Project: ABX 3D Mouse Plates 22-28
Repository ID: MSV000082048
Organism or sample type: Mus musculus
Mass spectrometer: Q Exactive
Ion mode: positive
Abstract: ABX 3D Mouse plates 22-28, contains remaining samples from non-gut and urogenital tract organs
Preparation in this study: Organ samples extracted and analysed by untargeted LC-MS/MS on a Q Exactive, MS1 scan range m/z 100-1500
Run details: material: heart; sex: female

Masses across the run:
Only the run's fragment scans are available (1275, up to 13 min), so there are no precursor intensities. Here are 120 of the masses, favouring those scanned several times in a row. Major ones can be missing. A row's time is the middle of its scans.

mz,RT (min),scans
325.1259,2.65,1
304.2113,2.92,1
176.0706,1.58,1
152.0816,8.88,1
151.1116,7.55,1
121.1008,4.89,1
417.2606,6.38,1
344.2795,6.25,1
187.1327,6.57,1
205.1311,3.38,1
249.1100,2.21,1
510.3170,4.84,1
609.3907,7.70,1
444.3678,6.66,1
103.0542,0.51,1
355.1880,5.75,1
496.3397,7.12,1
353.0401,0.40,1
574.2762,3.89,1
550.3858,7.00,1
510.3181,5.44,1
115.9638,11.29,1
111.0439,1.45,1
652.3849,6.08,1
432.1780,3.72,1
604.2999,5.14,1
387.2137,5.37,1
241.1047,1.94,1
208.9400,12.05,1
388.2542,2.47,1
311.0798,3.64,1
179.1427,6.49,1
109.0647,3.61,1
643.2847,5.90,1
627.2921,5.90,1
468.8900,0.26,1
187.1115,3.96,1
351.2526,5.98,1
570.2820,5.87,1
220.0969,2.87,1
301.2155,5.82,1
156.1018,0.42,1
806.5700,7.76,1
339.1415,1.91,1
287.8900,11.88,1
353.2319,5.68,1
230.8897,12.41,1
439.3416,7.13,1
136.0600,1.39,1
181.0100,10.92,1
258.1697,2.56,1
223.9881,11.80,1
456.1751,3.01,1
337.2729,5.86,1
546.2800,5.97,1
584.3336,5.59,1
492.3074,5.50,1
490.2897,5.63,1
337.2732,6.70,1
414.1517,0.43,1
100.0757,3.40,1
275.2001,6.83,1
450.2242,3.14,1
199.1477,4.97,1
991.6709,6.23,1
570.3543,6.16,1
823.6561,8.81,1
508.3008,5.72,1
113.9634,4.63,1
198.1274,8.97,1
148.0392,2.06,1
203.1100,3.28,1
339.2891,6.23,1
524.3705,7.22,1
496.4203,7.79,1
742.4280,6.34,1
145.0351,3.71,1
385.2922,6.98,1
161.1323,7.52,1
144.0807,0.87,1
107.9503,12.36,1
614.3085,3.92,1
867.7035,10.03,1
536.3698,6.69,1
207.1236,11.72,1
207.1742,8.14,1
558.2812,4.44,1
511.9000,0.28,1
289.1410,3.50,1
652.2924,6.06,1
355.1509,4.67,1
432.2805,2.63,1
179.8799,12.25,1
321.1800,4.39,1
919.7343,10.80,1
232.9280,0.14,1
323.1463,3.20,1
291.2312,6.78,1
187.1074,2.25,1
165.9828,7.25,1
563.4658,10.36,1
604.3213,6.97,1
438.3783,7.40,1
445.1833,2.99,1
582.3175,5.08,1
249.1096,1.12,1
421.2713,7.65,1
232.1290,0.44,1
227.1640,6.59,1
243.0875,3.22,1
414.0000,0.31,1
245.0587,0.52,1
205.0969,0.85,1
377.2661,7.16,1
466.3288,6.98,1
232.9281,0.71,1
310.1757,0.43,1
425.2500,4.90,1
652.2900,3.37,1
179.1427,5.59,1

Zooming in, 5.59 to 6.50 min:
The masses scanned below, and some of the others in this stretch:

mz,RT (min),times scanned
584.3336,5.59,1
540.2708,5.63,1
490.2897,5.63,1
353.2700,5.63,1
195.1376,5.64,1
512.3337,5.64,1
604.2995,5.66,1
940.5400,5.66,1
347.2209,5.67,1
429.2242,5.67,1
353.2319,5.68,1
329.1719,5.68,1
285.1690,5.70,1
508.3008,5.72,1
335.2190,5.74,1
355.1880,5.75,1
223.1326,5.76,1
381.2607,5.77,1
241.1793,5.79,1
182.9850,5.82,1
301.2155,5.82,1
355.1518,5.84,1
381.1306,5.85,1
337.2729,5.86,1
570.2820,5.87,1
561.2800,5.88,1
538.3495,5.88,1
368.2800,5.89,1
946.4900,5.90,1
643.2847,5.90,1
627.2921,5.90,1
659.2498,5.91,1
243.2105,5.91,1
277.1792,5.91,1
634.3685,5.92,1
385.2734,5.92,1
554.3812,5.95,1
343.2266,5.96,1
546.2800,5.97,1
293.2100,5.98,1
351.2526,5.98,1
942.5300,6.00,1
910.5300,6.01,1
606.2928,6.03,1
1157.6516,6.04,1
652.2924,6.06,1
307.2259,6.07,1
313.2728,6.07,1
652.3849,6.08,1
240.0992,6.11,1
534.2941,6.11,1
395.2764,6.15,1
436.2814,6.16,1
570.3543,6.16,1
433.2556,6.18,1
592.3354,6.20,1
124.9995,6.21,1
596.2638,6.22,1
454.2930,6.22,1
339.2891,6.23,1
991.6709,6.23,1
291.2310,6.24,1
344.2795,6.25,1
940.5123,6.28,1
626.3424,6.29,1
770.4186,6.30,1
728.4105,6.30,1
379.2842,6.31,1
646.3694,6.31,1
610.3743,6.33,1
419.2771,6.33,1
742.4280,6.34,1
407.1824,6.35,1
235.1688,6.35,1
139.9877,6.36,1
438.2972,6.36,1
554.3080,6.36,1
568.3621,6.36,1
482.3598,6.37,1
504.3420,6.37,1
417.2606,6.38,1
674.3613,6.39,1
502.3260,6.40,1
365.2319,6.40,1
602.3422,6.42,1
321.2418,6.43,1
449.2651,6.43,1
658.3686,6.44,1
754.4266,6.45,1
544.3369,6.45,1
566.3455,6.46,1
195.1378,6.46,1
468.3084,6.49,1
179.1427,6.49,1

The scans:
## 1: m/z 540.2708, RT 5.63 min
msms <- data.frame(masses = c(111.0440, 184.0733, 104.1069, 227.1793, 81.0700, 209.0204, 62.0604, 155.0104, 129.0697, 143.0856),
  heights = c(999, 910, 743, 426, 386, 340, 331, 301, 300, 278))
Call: Best ion formula, uncertain: C25H44NNaO8P+. Another ion of the same compound would help confirm this.

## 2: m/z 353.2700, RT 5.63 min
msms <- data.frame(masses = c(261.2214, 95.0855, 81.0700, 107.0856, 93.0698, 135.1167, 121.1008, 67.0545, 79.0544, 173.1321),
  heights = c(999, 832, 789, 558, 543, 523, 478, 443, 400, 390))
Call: A weak lead: MG 18:3, C21H36O4, [M+H]+.

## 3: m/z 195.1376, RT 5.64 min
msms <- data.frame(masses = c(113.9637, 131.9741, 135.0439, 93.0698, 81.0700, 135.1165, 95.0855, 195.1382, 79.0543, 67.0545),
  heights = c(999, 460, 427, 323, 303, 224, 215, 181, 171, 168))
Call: Neutral losses: C2H4O2 to 135.1165. Composition C12H19O2+; not identified further.

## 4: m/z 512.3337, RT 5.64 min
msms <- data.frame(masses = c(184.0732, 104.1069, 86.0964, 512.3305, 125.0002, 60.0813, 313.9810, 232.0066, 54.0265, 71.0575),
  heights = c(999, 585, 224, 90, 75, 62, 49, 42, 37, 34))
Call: A weak lead: LPC 16:0;O, C24H50NO8P, [M+H]+.

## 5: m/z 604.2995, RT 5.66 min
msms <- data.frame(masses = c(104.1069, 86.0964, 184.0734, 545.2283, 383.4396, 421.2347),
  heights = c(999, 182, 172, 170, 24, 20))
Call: Neutral losses: C3H9N to 545.2283. Best ion formula, uncertain: C30H48NNaO8P+. Another ion of the same compound would help confirm this.

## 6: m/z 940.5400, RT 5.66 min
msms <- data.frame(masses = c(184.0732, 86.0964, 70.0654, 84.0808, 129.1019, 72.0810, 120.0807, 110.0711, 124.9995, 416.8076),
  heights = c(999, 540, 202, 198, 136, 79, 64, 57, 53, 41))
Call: Low-mass fragments fit 129.1019 C6H13N2O+, 86.0964 C5H12N+, 84.0808 C5H10N+, 72.0810 C4H10N+, 70.0654 C4H8N+. Possible markers: 84.0808 (lysine or pipecolate immonium), 70.0654 (proline immonium). No formula scored well. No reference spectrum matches.

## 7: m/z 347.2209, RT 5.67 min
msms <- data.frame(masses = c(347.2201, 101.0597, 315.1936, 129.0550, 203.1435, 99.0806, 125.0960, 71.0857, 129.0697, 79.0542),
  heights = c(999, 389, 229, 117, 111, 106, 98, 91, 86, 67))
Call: Composition C21H31O4+; not identified further. This scan alone may not settle the call.

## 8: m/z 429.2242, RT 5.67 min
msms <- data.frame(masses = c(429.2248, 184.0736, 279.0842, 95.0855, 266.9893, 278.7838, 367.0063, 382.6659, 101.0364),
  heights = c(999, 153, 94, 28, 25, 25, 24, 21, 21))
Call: Low-mass fragments fit 95.0855 C7H11+. Tentative formulas, best first: C23H34NaO6+, score 0.20. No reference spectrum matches.

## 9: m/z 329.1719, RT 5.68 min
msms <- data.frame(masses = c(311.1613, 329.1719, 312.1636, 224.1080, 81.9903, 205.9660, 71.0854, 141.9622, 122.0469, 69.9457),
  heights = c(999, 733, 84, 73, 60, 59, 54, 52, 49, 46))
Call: Neutral losses: H2O to 311.1613. Best ion formula, uncertain: C18H26NaO4+. Possibly formed in the source.

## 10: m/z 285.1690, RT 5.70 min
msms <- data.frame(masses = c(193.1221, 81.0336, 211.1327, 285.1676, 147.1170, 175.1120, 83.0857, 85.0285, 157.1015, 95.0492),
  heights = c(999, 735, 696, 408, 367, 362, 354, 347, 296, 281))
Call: Likely formula C15H24O5 ([M+H]+, ion C15H25O5+). Likely class: Fatty Acyls.
Candidates for C15H24O5 [M+H]+, with the chance of each:
O=C(CCCCCCCc1ccco1)OCC(O)CO (in silico) (0.11)
CCC=CCC1C(=O)CCC1CC(=O)OCC(O)CO (0.10)
something else (0.79)

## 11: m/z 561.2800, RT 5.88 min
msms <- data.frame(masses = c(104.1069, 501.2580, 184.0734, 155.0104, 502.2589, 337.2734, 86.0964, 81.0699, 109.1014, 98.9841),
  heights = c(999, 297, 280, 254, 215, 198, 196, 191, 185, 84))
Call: Neutral losses: C2H4O2 to 501.2580. Low-mass fragments fit 109.1014 C8H13+, 104.1069 C5H14NO+, 86.0964 C5H12N+, 81.0699 C6H9+. Possible markers: 104.1069 (choline). No formula scored well. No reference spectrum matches.

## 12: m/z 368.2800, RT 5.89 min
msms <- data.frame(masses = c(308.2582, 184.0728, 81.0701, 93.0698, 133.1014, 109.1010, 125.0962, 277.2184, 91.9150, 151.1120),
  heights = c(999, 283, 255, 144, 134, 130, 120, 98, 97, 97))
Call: Neutral losses: C2H4O2 to 308.2582. Best ion formula, uncertain: C21H38NO4+.

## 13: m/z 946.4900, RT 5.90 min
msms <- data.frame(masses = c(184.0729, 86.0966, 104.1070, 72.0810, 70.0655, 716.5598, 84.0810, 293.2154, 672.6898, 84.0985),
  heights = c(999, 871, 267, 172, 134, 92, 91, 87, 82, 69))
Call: Low-mass fragments fit 104.1070 C5H14NO+, 86.0966 C5H12N+, 84.0810 C5H10N+, 72.0810 C4H10N+, 70.0655 C4H8N+. Possible markers: 104.1070 (choline). No formula scored well. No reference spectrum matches.

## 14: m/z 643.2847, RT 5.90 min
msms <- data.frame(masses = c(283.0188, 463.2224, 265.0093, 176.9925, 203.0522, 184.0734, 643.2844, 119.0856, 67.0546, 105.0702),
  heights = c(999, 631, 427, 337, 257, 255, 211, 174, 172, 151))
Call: Neutral losses: C6H12O6 to 463.2224. Probably LPI 20:4, C29H49O12P, as [M+Na]+.

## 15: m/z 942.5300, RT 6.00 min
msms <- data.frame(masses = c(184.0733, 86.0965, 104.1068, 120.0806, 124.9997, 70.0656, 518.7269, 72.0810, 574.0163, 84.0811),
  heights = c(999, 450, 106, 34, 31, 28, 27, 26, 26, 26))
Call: Low-mass fragments fit 104.1068 C5H14NO+, 86.0965 C5H12N+. No formula scored well. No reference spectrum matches.

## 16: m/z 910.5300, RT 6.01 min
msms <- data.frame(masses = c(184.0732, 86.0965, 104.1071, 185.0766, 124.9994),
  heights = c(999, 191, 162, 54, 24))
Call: Low-mass fragments fit 104.1071 C5H14NO+, 86.0965 C5H12N+. Possible markers: 104.1071 (choline). No formula scored well. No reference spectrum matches.

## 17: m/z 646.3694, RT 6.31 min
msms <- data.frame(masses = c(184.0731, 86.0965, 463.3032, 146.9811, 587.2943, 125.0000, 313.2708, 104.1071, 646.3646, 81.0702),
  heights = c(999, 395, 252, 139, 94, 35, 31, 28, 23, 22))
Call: Best ion formula, uncertain: C30H58NNaO10P+.

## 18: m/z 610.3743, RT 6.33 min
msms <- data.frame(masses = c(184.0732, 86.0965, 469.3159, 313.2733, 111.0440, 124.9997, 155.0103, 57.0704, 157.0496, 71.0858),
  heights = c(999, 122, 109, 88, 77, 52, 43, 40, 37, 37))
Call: Low-mass fragments fit 111.0440 C6H7O2+, 86.0965 C5H12N+. No formula scored well. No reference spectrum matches.

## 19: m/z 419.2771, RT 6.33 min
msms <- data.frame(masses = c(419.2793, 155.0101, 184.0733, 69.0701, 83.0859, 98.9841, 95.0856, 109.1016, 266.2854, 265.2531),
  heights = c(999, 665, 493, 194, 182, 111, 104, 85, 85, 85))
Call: Low-mass fragments fit 109.1016 C8H13+, 95.0856 C7H11+, 83.0859 C6H11+, 69.0701 C5H9+. No formula scored well. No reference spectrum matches.

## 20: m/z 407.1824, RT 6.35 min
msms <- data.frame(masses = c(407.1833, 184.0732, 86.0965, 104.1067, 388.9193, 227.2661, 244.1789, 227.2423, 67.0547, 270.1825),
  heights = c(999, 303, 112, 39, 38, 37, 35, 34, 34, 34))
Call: Low-mass fragments fit 104.1067 C5H14NO+, 86.0965 C5H12N+, 67.0547 C5H7+. No formula scored well. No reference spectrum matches.

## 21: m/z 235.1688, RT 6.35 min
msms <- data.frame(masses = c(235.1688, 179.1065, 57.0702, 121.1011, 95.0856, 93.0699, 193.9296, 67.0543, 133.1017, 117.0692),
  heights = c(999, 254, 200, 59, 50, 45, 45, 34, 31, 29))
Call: Neutral losses: C4H8 to 179.1065. [M+H]+ of C15H22O2, probably 3,5-Ditert-butyl-4-hydroxybenzaldehyde, CC(C)(C)c1cc(C=O)cc(C(C)(C)C)c1O.
Candidates for C15H22O2 [M+H]+, with the chance of each:
3,5-Ditert-butyl-4-hydroxybenzaldehyde, CC(C)(C)c1cc(C=O)cc(C(C)(C)C)c1O (0.83)
3,5-Di-tert-butylsalicylaldehyde, CC(C)(C)c1cc(C=O)c(O)c(C(C)(C)C)c1 (0.06)
something else (0.11)

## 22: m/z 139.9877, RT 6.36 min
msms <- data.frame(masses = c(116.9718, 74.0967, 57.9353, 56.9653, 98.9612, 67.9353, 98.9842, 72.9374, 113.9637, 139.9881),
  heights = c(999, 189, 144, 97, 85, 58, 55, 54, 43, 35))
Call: Reads as inorganic or metal-containing ion.

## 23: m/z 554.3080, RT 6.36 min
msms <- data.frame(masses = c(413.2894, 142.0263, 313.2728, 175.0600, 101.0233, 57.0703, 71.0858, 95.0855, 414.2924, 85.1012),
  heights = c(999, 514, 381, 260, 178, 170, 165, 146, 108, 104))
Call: Neutral losses: C2H8NO4P to 413.2894. Probably PE 20:1;O2, C25H48NO10P, as [M+H]+.

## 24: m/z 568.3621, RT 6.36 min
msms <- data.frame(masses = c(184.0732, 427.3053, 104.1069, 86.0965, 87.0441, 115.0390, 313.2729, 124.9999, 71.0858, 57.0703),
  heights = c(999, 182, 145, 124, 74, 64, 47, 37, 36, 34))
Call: A weak lead: PC 19:0;O, C27H54NO9P, [M+H]+. Another ion of the same compound would help confirm this.

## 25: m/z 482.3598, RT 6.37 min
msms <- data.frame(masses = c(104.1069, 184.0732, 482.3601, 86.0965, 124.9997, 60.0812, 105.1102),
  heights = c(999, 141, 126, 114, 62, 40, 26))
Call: LPC O-16:0, C24H52NO6P, [M+H]+ (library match). The spectrum gives chain length, not branching or attachment site. (ether lysophosphatidylcholine)

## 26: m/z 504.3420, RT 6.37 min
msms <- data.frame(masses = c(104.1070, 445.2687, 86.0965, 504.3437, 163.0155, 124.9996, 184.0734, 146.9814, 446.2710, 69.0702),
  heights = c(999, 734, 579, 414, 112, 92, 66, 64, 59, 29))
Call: Comes out with scan 25, and together they fit one molecule, C24H52NO6P, as [M+H]+ there and [M+Na]+ here. Neutral losses: C3H9N to 445.2687. A weak lead: LPC O-16:0, C24H52NO6P, [M+Na]+.

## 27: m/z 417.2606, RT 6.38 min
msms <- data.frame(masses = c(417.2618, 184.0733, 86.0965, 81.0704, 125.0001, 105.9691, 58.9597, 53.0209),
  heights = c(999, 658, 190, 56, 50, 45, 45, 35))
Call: Low-mass fragments fit 86.0965 C5H12N+, 81.0704 C6H9+. No formula scored well. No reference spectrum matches.

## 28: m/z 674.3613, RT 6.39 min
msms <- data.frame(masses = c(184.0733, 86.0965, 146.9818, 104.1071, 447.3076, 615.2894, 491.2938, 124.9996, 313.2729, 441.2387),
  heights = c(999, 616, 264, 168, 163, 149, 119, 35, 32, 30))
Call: Neutral losses: C3H9N to 615.2894. Low-mass fragments fit 104.1071 C5H14NO+, 86.0965 C5H12N+. Possible markers: 104.1071 (choline). No formula scored well. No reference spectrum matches.

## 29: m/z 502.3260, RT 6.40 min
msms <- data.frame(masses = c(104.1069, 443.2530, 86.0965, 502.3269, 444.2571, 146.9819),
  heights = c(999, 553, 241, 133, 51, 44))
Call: Neutral losses: C3H9N to 443.2530. Likely formula C24H50NO6P ([M+Na]+, ion C24H50NNaO6P+). Likely class: Glycerophospholipids.

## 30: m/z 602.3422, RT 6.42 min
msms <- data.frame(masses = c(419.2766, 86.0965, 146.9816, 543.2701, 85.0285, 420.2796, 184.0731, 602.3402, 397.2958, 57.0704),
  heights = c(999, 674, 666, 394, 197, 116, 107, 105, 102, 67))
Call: Neutral losses: C3H9N to 543.2701. A weak lead: PC 20:1;O, C28H54NO9P, [M+Na]+.

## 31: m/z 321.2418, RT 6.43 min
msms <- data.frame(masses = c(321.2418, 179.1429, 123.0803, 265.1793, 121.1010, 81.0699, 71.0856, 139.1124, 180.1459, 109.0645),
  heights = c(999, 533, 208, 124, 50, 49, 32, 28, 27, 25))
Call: Neutral losses: C4H8 to 265.1793. A weak lead: FA 20:4;O, C20H32O3, [M+H]+.

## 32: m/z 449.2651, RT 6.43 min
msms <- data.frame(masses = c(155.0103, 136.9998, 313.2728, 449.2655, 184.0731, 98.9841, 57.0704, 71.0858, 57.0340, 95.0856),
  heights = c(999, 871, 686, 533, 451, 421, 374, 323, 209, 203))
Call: Low-mass fragments fit 95.0856 C7H11+, 71.0858 C5H11+, 57.0704 C4H9+, 57.0340 C3H5O+. No formula scored well. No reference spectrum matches.

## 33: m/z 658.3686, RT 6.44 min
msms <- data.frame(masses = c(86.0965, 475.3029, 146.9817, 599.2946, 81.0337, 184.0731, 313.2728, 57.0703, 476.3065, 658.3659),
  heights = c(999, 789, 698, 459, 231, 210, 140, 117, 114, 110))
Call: Neutral losses: C3H9N to 599.2946. Best ion formula, uncertain: C31H58NNaO10P+.

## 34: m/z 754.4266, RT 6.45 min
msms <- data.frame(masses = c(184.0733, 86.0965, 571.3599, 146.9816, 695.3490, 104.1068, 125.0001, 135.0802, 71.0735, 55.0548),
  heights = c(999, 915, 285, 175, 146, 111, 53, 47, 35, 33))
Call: Best ion formula, uncertain: C37H66NNaO11P+.

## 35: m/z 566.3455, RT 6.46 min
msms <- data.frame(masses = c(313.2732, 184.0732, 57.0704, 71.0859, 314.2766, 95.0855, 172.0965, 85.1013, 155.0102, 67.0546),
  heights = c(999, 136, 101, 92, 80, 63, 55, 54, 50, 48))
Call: A weak lead: PE 22:1;O, C27H52NO9P, [M+H]+.

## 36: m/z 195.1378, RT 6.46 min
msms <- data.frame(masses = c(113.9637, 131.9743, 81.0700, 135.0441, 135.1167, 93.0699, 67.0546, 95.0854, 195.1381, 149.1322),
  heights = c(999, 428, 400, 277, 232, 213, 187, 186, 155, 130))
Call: Neutral losses: CH2O2 to 149.1322, C2H4O2 to 135.1167. Composition C12H19O2+; not identified further.

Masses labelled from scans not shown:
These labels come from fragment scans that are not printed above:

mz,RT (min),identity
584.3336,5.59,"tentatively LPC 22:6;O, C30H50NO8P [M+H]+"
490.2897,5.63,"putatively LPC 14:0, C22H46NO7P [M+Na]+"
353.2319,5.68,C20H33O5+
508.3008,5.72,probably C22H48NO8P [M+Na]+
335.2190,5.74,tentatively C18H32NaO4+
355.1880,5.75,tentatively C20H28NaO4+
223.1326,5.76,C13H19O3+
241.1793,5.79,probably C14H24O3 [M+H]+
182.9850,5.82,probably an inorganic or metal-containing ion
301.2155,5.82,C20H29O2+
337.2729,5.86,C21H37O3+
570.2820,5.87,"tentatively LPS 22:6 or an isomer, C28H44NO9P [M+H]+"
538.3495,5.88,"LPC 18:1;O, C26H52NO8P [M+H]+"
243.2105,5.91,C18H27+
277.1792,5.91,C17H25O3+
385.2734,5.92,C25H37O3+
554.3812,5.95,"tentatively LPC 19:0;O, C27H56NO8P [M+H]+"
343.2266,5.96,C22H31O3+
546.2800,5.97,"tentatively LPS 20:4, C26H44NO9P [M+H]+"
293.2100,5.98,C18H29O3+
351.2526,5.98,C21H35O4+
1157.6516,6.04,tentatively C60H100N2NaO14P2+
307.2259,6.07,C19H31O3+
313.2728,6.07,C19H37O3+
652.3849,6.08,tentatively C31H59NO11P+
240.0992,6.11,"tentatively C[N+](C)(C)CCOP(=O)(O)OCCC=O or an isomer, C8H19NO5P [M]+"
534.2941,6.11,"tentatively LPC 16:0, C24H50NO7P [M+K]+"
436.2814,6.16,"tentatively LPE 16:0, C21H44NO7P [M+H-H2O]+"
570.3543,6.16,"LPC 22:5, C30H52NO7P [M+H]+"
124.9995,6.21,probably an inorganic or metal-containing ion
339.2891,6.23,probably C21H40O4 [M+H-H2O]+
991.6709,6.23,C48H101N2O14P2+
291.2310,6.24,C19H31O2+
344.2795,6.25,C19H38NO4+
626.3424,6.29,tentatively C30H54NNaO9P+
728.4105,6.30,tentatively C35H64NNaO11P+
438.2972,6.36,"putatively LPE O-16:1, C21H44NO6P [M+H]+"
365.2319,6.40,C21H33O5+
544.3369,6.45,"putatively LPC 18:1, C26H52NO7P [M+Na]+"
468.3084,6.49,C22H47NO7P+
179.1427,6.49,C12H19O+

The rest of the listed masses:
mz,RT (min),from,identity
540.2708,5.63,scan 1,tentatively C25H44NNaO8P+
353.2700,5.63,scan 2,"tentatively MG 18:3, C21H36O4 [M+H]+"
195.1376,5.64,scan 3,probably C12H19O2+
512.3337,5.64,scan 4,"tentatively LPC 16:0;O, C24H50NO8P [M+H]+"
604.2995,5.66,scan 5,tentatively C30H48NNaO8P+
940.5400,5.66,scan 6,unknown
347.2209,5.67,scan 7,probably C21H31O4+
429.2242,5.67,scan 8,unknown
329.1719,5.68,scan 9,tentatively C18H26NaO4+
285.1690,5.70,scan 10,probably C15H24O5 [M+H]+
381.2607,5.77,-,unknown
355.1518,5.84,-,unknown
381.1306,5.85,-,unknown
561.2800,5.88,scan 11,unknown
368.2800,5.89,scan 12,tentatively C21H38NO4+
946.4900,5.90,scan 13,unknown
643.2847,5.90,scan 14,"likely LPI 20:4, C29H49O12P [M+Na]+"
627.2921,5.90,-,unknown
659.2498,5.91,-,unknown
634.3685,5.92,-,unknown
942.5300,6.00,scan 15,unknown
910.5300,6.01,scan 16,unknown
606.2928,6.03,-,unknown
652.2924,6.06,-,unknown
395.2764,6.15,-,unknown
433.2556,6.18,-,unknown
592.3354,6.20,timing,probably [M+Na]+ of the molecule that gives 570.3543 (LPC 22:5)
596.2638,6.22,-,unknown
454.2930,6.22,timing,probably [M+H]+ of the molecule that gives 436.2814 (tentatively LPE 16:0)
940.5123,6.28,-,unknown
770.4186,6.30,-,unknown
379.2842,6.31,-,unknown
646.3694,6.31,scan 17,tentatively C30H58NNaO10P+
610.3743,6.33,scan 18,unknown
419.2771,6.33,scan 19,unknown
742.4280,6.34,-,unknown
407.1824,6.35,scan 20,unknown
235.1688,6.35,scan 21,"likely 3,5-Ditert-butyl-4-hydroxybenzaldehyde, C15H22O2 [M+H]+, usually a lab contaminant"
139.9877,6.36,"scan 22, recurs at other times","probably an inorganic or metal-containing ion (perhaps background, or a peak's tail)"
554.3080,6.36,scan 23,"likely PE 20:1;O2, C25H48NO10P [M+H]+"
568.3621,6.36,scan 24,"tentatively PC 19:0;O, C27H54NO9P [M+H]+"
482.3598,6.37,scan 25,"putatively LPC O-16:0, C24H52NO6P [M+H]+"
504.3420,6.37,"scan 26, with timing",probably [M+Na]+ of the molecule that gives 482.3598 (putatively LPC O-16:0)
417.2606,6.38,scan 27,unknown
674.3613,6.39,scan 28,unknown
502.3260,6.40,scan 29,probably C24H50NO6P [M+Na]+
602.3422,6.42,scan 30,"tentatively PC 20:1;O, C28H54NO9P [M+Na]+"
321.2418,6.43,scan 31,"tentatively FA 20:4;O, C20H32O3 [M+H]+"
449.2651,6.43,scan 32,unknown
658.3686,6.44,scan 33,tentatively C31H58NNaO10P+
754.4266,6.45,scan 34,tentatively C37H66NNaO11P+
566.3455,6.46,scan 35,"tentatively PE 22:1;O, C27H52NO9P [M+H]+"
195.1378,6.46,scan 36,probably C12H19O2+

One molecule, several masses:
- At 6.16 min, 2 masses probably come from one molecule, tentatively LPE 16:0 (C21H44NO7P): 436.2814 [M+H-H2O]+ and 454.2930 [M+H]+.
- At 6.16 min, 2 masses probably come from one molecule, LPC 22:5 (C30H52NO7P): 570.3543 [M+H]+ and 592.3354 [M+Na]+.
- At 6.37 min, 2 masses probably come from one molecule, putatively LPC O-16:0 (C24H52NO6P): 482.3598 [M+H]+ and 504.3420 [M+Na]+.